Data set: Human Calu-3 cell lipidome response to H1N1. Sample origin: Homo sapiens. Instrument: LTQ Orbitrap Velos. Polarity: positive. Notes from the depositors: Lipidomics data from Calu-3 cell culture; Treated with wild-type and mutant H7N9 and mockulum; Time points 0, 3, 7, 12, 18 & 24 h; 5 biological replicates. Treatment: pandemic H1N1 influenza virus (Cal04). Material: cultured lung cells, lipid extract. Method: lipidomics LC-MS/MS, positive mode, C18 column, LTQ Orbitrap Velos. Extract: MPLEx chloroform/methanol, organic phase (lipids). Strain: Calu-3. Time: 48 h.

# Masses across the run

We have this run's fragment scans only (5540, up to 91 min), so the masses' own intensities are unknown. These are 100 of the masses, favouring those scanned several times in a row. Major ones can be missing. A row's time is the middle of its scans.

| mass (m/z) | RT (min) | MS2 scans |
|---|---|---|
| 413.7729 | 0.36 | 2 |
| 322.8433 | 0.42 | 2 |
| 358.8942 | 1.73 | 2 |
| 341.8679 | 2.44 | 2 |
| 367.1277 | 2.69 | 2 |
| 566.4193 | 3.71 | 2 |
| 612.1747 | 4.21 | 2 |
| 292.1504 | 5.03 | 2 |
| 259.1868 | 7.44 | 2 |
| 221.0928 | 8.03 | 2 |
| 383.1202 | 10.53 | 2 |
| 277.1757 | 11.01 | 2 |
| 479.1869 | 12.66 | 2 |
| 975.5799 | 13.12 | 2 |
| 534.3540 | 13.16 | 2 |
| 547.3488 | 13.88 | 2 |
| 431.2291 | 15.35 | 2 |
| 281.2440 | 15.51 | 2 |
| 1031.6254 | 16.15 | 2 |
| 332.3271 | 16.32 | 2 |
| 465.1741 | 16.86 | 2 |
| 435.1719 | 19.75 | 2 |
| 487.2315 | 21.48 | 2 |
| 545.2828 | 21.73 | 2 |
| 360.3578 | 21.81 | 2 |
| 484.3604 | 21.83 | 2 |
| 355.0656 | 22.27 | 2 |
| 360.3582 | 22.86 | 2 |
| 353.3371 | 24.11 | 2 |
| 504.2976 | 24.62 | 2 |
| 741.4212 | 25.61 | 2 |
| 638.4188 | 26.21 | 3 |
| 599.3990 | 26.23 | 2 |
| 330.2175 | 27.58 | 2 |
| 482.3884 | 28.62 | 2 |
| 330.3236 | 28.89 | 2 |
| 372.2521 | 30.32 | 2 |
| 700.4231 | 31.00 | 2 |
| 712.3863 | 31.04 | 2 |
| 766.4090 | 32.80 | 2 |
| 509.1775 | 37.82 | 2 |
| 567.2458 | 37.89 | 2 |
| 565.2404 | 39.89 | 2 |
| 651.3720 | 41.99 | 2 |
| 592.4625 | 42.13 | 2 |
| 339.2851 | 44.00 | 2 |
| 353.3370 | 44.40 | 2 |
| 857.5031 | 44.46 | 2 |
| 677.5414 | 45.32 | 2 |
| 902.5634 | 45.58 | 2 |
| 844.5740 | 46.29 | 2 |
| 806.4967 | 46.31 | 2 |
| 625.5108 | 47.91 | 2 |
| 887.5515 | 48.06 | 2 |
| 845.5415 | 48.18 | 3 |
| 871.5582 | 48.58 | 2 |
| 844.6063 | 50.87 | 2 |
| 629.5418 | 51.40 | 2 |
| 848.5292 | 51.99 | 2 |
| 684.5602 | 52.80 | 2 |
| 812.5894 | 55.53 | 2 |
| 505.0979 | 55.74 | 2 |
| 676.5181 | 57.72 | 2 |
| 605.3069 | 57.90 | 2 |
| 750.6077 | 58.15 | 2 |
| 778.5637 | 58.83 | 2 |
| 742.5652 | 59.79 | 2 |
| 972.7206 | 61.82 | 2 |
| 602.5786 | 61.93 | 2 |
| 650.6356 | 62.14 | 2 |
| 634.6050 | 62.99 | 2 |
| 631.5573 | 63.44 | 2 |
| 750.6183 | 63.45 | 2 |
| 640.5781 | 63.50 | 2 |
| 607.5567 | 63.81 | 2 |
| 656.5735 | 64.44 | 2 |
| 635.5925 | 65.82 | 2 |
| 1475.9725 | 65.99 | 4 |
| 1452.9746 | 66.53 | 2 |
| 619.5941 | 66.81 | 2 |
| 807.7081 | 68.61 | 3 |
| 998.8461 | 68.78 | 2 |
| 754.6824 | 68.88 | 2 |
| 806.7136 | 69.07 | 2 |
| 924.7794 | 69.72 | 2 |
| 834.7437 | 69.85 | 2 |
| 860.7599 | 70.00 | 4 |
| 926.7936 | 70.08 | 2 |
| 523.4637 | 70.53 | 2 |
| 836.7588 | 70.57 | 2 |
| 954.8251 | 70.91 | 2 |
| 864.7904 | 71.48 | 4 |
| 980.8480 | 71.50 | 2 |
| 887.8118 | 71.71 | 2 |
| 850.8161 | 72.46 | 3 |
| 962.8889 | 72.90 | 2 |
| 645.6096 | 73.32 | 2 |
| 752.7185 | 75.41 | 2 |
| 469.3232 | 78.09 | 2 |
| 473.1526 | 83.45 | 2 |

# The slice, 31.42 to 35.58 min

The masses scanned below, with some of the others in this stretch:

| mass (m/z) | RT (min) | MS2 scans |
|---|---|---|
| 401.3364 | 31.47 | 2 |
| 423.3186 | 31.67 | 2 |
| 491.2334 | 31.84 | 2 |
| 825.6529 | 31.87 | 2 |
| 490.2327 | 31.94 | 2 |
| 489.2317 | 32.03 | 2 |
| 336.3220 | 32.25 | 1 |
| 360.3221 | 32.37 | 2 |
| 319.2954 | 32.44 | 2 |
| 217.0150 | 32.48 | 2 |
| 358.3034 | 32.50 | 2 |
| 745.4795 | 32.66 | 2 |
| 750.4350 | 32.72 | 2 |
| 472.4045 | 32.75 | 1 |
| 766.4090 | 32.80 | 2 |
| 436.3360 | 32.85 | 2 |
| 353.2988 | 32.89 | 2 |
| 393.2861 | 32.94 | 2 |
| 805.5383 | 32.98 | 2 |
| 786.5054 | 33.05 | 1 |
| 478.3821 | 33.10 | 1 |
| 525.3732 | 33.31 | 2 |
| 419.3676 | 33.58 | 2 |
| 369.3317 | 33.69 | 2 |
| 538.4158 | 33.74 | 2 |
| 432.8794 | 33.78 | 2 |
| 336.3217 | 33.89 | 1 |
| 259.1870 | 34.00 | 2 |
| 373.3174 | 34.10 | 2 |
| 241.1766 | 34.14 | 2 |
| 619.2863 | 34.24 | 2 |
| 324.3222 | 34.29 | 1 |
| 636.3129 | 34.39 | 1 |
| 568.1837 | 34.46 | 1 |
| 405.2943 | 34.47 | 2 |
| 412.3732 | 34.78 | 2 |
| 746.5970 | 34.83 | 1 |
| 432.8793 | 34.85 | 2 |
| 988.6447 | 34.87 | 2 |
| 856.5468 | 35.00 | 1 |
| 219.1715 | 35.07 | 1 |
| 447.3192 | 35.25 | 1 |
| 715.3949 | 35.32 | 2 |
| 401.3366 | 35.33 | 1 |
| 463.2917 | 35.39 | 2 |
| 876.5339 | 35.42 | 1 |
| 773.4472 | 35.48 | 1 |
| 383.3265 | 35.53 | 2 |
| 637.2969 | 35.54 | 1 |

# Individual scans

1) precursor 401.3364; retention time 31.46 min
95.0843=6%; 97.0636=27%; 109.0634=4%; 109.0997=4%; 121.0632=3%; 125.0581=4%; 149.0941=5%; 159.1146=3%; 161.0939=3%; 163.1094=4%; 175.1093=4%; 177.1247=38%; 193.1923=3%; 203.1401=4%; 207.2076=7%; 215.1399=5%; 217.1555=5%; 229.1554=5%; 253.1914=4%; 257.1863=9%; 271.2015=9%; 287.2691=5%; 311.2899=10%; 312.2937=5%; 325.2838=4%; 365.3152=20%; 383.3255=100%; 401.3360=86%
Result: Best ion formula, uncertain: C22H45N2O4+. A better scan would help confirm this.
Peaks:
  401.3360 = C22H45N2O4+ precursor
  383.3255 = C22H43N2O3+ (loss of H2O)
  365.3152 = C22H41N2O2+ (loss of 2 H2O)
  325.2838 = C19H37N2O2+ (loss of C3H8O2)
  287.2691 = C16H35N2O2+
  271.2015 = C14H27N2O3+
  257.1863 = C13H25N2O3+
  229.1554 = C11H21N2O3+
  217.1555 = C10H21N2O3+
  215.1399 = C10H19N2O3+
  203.1401 = C9H19N2O3+

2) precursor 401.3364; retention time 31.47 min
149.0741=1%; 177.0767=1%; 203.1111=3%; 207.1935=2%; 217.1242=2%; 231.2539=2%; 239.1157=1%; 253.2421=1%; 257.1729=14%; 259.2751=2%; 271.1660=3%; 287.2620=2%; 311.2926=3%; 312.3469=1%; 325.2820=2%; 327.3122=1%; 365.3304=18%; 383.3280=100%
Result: Best ion formula, uncertain: C22H45N2O4+. A better scan would help confirm this.
Peaks:
  383.3280 = C22H43N2O3+ (loss of H2O)

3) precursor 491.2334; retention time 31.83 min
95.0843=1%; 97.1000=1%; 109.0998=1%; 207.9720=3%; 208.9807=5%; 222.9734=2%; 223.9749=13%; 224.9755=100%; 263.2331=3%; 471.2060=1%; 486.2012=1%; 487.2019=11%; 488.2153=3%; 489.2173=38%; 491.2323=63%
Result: Best ion formula, uncertain: C32H31N2O3+. A better scan would help confirm this. Some main peaks are unassigned, so the spectrum may be mixed.

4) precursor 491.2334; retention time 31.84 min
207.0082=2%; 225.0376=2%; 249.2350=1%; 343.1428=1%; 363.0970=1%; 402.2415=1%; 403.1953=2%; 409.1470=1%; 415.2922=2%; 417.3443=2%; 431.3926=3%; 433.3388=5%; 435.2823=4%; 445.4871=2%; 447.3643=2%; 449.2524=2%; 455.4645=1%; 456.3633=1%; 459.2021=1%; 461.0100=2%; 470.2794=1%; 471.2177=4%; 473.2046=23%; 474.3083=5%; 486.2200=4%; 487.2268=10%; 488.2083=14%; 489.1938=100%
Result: Best ion formula, uncertain: C32H31N2O3+. A better scan would help confirm this.

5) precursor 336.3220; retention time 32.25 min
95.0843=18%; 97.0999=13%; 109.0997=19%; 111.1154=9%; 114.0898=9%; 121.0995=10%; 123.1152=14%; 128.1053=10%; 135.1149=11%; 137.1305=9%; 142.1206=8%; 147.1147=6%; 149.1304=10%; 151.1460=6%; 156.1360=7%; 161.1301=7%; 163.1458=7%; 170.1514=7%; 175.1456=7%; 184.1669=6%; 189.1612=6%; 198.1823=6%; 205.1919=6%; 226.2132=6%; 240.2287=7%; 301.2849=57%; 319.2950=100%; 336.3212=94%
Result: Mass differences fit NH3 to 319.2950, H2O + NH3 to 301.2849.

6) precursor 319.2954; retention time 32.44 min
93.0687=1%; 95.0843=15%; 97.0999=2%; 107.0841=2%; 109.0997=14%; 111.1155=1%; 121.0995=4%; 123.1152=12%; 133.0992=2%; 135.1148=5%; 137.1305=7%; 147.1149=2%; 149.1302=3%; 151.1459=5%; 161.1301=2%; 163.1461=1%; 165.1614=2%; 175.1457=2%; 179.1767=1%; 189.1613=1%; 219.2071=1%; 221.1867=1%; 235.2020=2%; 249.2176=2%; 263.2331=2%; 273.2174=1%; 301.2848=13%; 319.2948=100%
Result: Mass differences fit H2O to 301.2848, C4H8 to 263.2331.

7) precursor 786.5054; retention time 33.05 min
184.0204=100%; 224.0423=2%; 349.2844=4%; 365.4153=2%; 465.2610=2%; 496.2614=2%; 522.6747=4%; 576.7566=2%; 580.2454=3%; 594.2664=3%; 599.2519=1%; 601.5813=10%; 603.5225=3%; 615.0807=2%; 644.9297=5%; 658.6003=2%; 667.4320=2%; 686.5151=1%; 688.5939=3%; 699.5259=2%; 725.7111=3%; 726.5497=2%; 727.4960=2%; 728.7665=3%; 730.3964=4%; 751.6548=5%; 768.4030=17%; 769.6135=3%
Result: Best ion formula, uncertain: C45H73NO8P+. Another ion of the same compound would help confirm this.

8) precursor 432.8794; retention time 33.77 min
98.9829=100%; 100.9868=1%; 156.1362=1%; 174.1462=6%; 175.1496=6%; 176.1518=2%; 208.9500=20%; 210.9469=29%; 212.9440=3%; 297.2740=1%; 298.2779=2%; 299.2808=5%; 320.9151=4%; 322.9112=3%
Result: Reads as inorganic or metal-containing ion.

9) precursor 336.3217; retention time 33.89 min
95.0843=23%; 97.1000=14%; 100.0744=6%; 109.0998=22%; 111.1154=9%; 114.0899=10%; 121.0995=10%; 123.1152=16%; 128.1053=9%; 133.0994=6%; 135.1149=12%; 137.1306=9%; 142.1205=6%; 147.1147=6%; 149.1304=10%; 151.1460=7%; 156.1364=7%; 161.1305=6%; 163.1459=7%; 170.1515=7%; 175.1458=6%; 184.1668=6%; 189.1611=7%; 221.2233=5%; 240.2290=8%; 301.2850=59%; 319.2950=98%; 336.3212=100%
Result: Mass differences fit NH3 to 319.2950, H2O + NH3 to 301.2850.

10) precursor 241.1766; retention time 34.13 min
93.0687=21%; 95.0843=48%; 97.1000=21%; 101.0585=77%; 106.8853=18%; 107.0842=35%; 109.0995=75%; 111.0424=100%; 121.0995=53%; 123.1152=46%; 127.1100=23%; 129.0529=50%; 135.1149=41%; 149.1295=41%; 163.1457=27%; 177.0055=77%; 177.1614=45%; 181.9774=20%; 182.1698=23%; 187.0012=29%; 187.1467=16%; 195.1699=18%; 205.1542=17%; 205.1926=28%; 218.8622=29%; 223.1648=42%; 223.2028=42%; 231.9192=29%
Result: Mass differences fit CH2O2 to 195.1699, CH2O2 + H2O to 177.1614.

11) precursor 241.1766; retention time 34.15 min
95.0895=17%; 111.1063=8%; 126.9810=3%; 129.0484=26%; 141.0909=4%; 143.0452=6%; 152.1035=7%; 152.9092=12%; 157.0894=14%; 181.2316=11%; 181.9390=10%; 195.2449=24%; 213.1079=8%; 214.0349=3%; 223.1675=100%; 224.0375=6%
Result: Unknown.

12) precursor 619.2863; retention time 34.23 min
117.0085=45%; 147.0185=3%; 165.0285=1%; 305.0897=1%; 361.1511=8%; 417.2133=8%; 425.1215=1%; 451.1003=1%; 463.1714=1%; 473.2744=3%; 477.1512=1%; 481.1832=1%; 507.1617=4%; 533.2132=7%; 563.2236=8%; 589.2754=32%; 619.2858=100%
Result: Mass differences fit CH2O to 589.2754, C4H8 to 563.2236. Candidate ion formulas, none certain: C31H43N2O11+, score 0.17; C27H49NaO12P+, score 0.10.

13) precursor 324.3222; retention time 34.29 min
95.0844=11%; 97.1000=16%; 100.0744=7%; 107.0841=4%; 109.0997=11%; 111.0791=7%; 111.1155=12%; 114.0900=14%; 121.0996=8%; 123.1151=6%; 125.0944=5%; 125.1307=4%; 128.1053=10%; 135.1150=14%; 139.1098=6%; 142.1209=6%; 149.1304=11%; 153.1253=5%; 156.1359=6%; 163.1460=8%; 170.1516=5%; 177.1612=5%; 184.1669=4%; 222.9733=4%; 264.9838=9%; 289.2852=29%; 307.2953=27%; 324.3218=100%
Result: Mass differences fit NH3 to 307.2953, H2O + NH3 to 289.2852.

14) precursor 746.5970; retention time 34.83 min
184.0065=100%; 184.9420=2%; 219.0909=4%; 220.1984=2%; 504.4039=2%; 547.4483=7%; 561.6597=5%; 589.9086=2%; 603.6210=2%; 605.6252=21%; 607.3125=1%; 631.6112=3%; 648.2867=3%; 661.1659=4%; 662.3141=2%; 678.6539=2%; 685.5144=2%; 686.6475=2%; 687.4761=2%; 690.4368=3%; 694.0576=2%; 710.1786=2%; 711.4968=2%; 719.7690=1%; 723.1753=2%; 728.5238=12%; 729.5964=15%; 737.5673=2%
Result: Candidate ion formulas, none certain: C42H86NO5P2+, score 0.10.

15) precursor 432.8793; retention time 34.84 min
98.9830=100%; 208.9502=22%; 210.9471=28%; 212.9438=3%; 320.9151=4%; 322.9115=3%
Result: Reads as inorganic or metal-containing ion.

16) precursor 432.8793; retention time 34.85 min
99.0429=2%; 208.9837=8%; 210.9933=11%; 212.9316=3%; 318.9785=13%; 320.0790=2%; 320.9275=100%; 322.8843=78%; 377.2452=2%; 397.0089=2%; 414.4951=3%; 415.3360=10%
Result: Reads as inorganic or metal-containing ion. A better scan would help confirm this.

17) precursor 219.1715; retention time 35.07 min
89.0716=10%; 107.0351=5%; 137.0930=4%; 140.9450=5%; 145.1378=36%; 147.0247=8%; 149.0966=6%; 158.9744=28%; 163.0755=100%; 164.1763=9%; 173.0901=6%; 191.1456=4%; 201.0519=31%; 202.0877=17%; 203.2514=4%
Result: By mass alone: 89.0716 C3H9N2O+.

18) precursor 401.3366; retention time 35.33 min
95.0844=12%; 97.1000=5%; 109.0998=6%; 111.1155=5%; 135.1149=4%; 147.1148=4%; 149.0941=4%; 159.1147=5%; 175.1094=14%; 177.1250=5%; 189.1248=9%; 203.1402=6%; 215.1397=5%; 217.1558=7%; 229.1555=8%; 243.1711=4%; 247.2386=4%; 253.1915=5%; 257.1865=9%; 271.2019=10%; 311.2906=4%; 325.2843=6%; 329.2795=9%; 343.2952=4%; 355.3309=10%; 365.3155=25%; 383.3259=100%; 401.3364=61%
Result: Formula C22H44N2O4 ([M+H]+), rings plus double bonds: 2. No structure assigned.
Peaks:
  401.3364 = C22H45N2O4+ precursor
  383.3259 = C22H43N2O3+ (loss of H2O)
  365.3155 = C22H41N2O2+ (loss of 2 H2O)
  355.3309 = C21H43N2O2+ (loss of CH2O2)
  343.2952 = C19H39N2O3+ (loss of C3H6O)
  329.2795 = C18H37N2O3+ (loss of C4H8O)
  325.2843 = C19H37N2O2+ (loss of C3H8O2)
  271.2019 = C14H27N2O3+
  257.1865 = C13H25N2O3+
  247.2386 = C13H31N2O2+
  243.1711 = C12H23N2O3+
  229.1555 = C11H21N2O3+
  217.1558 = C10H21N2O3+
  215.1397 = C10H19N2O3+
  203.1402 = C9H19N2O3+

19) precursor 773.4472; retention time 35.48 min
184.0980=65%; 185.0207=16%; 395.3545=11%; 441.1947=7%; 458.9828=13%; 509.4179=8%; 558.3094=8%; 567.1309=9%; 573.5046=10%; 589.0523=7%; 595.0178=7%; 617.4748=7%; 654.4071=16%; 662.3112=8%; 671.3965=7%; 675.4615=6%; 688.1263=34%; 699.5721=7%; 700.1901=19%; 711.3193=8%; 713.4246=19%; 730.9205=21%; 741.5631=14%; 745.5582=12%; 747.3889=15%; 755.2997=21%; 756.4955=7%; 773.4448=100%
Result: Best ion formula, uncertain: C41H66NaO12+. A better scan would help confirm this. Some main peaks are unassigned, so the spectrum may be mixed.

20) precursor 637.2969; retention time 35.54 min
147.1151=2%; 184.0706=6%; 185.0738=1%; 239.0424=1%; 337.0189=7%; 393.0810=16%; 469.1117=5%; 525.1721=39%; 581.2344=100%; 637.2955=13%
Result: Mass differences fit C4H8 to 581.2344. Candidate ion formulas, none certain: C34H46NaO10+, score 0.14.

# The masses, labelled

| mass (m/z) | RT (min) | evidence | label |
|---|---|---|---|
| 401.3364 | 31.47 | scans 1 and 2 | tentatively C22H45N2O4+ |
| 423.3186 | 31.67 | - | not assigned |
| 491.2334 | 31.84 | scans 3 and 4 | tentatively C32H31N2O3+ (the spectrum may be mixed) |
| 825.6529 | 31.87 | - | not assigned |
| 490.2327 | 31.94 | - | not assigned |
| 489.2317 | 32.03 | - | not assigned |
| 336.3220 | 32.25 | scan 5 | not assigned |
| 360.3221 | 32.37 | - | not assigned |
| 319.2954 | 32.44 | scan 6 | not assigned |
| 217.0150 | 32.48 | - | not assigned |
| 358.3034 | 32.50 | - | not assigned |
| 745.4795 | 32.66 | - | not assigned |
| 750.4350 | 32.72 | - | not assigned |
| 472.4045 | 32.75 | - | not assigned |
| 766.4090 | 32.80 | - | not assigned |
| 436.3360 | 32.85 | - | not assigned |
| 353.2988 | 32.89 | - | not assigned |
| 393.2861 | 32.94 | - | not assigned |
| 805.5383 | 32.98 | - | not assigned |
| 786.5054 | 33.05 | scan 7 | tentatively C45H73NO8P+ |
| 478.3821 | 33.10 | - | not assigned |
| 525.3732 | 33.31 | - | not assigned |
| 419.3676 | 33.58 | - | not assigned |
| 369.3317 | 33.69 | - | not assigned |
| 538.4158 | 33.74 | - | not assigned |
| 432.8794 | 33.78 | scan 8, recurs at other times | probably an inorganic or metal-containing ion (perhaps background, or a peak's tail) |
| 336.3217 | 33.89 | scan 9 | not assigned |
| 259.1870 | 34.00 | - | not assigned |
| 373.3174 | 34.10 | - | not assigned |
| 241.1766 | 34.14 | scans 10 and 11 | not assigned |
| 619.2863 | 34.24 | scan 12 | not assigned |
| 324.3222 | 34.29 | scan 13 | not assigned |
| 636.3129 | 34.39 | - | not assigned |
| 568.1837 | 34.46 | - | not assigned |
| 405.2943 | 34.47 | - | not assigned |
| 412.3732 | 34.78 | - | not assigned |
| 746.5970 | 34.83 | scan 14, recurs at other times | not assigned (perhaps background, or a peak's tail) |
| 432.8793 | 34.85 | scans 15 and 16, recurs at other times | probably an inorganic or metal-containing ion (perhaps background, or a peak's tail) |
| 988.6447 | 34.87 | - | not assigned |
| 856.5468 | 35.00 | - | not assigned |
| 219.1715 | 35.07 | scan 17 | not assigned |
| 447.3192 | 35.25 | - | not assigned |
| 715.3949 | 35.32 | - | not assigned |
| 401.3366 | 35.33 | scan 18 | probably C22H44N2O4 [M+H]+ |
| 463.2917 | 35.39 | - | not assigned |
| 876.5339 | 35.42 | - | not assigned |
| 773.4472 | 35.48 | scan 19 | tentatively C41H66NaO12+ (the spectrum may be mixed) |
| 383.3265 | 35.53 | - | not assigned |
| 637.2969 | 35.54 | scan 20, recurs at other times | not assigned (perhaps background, or a peak's tail) |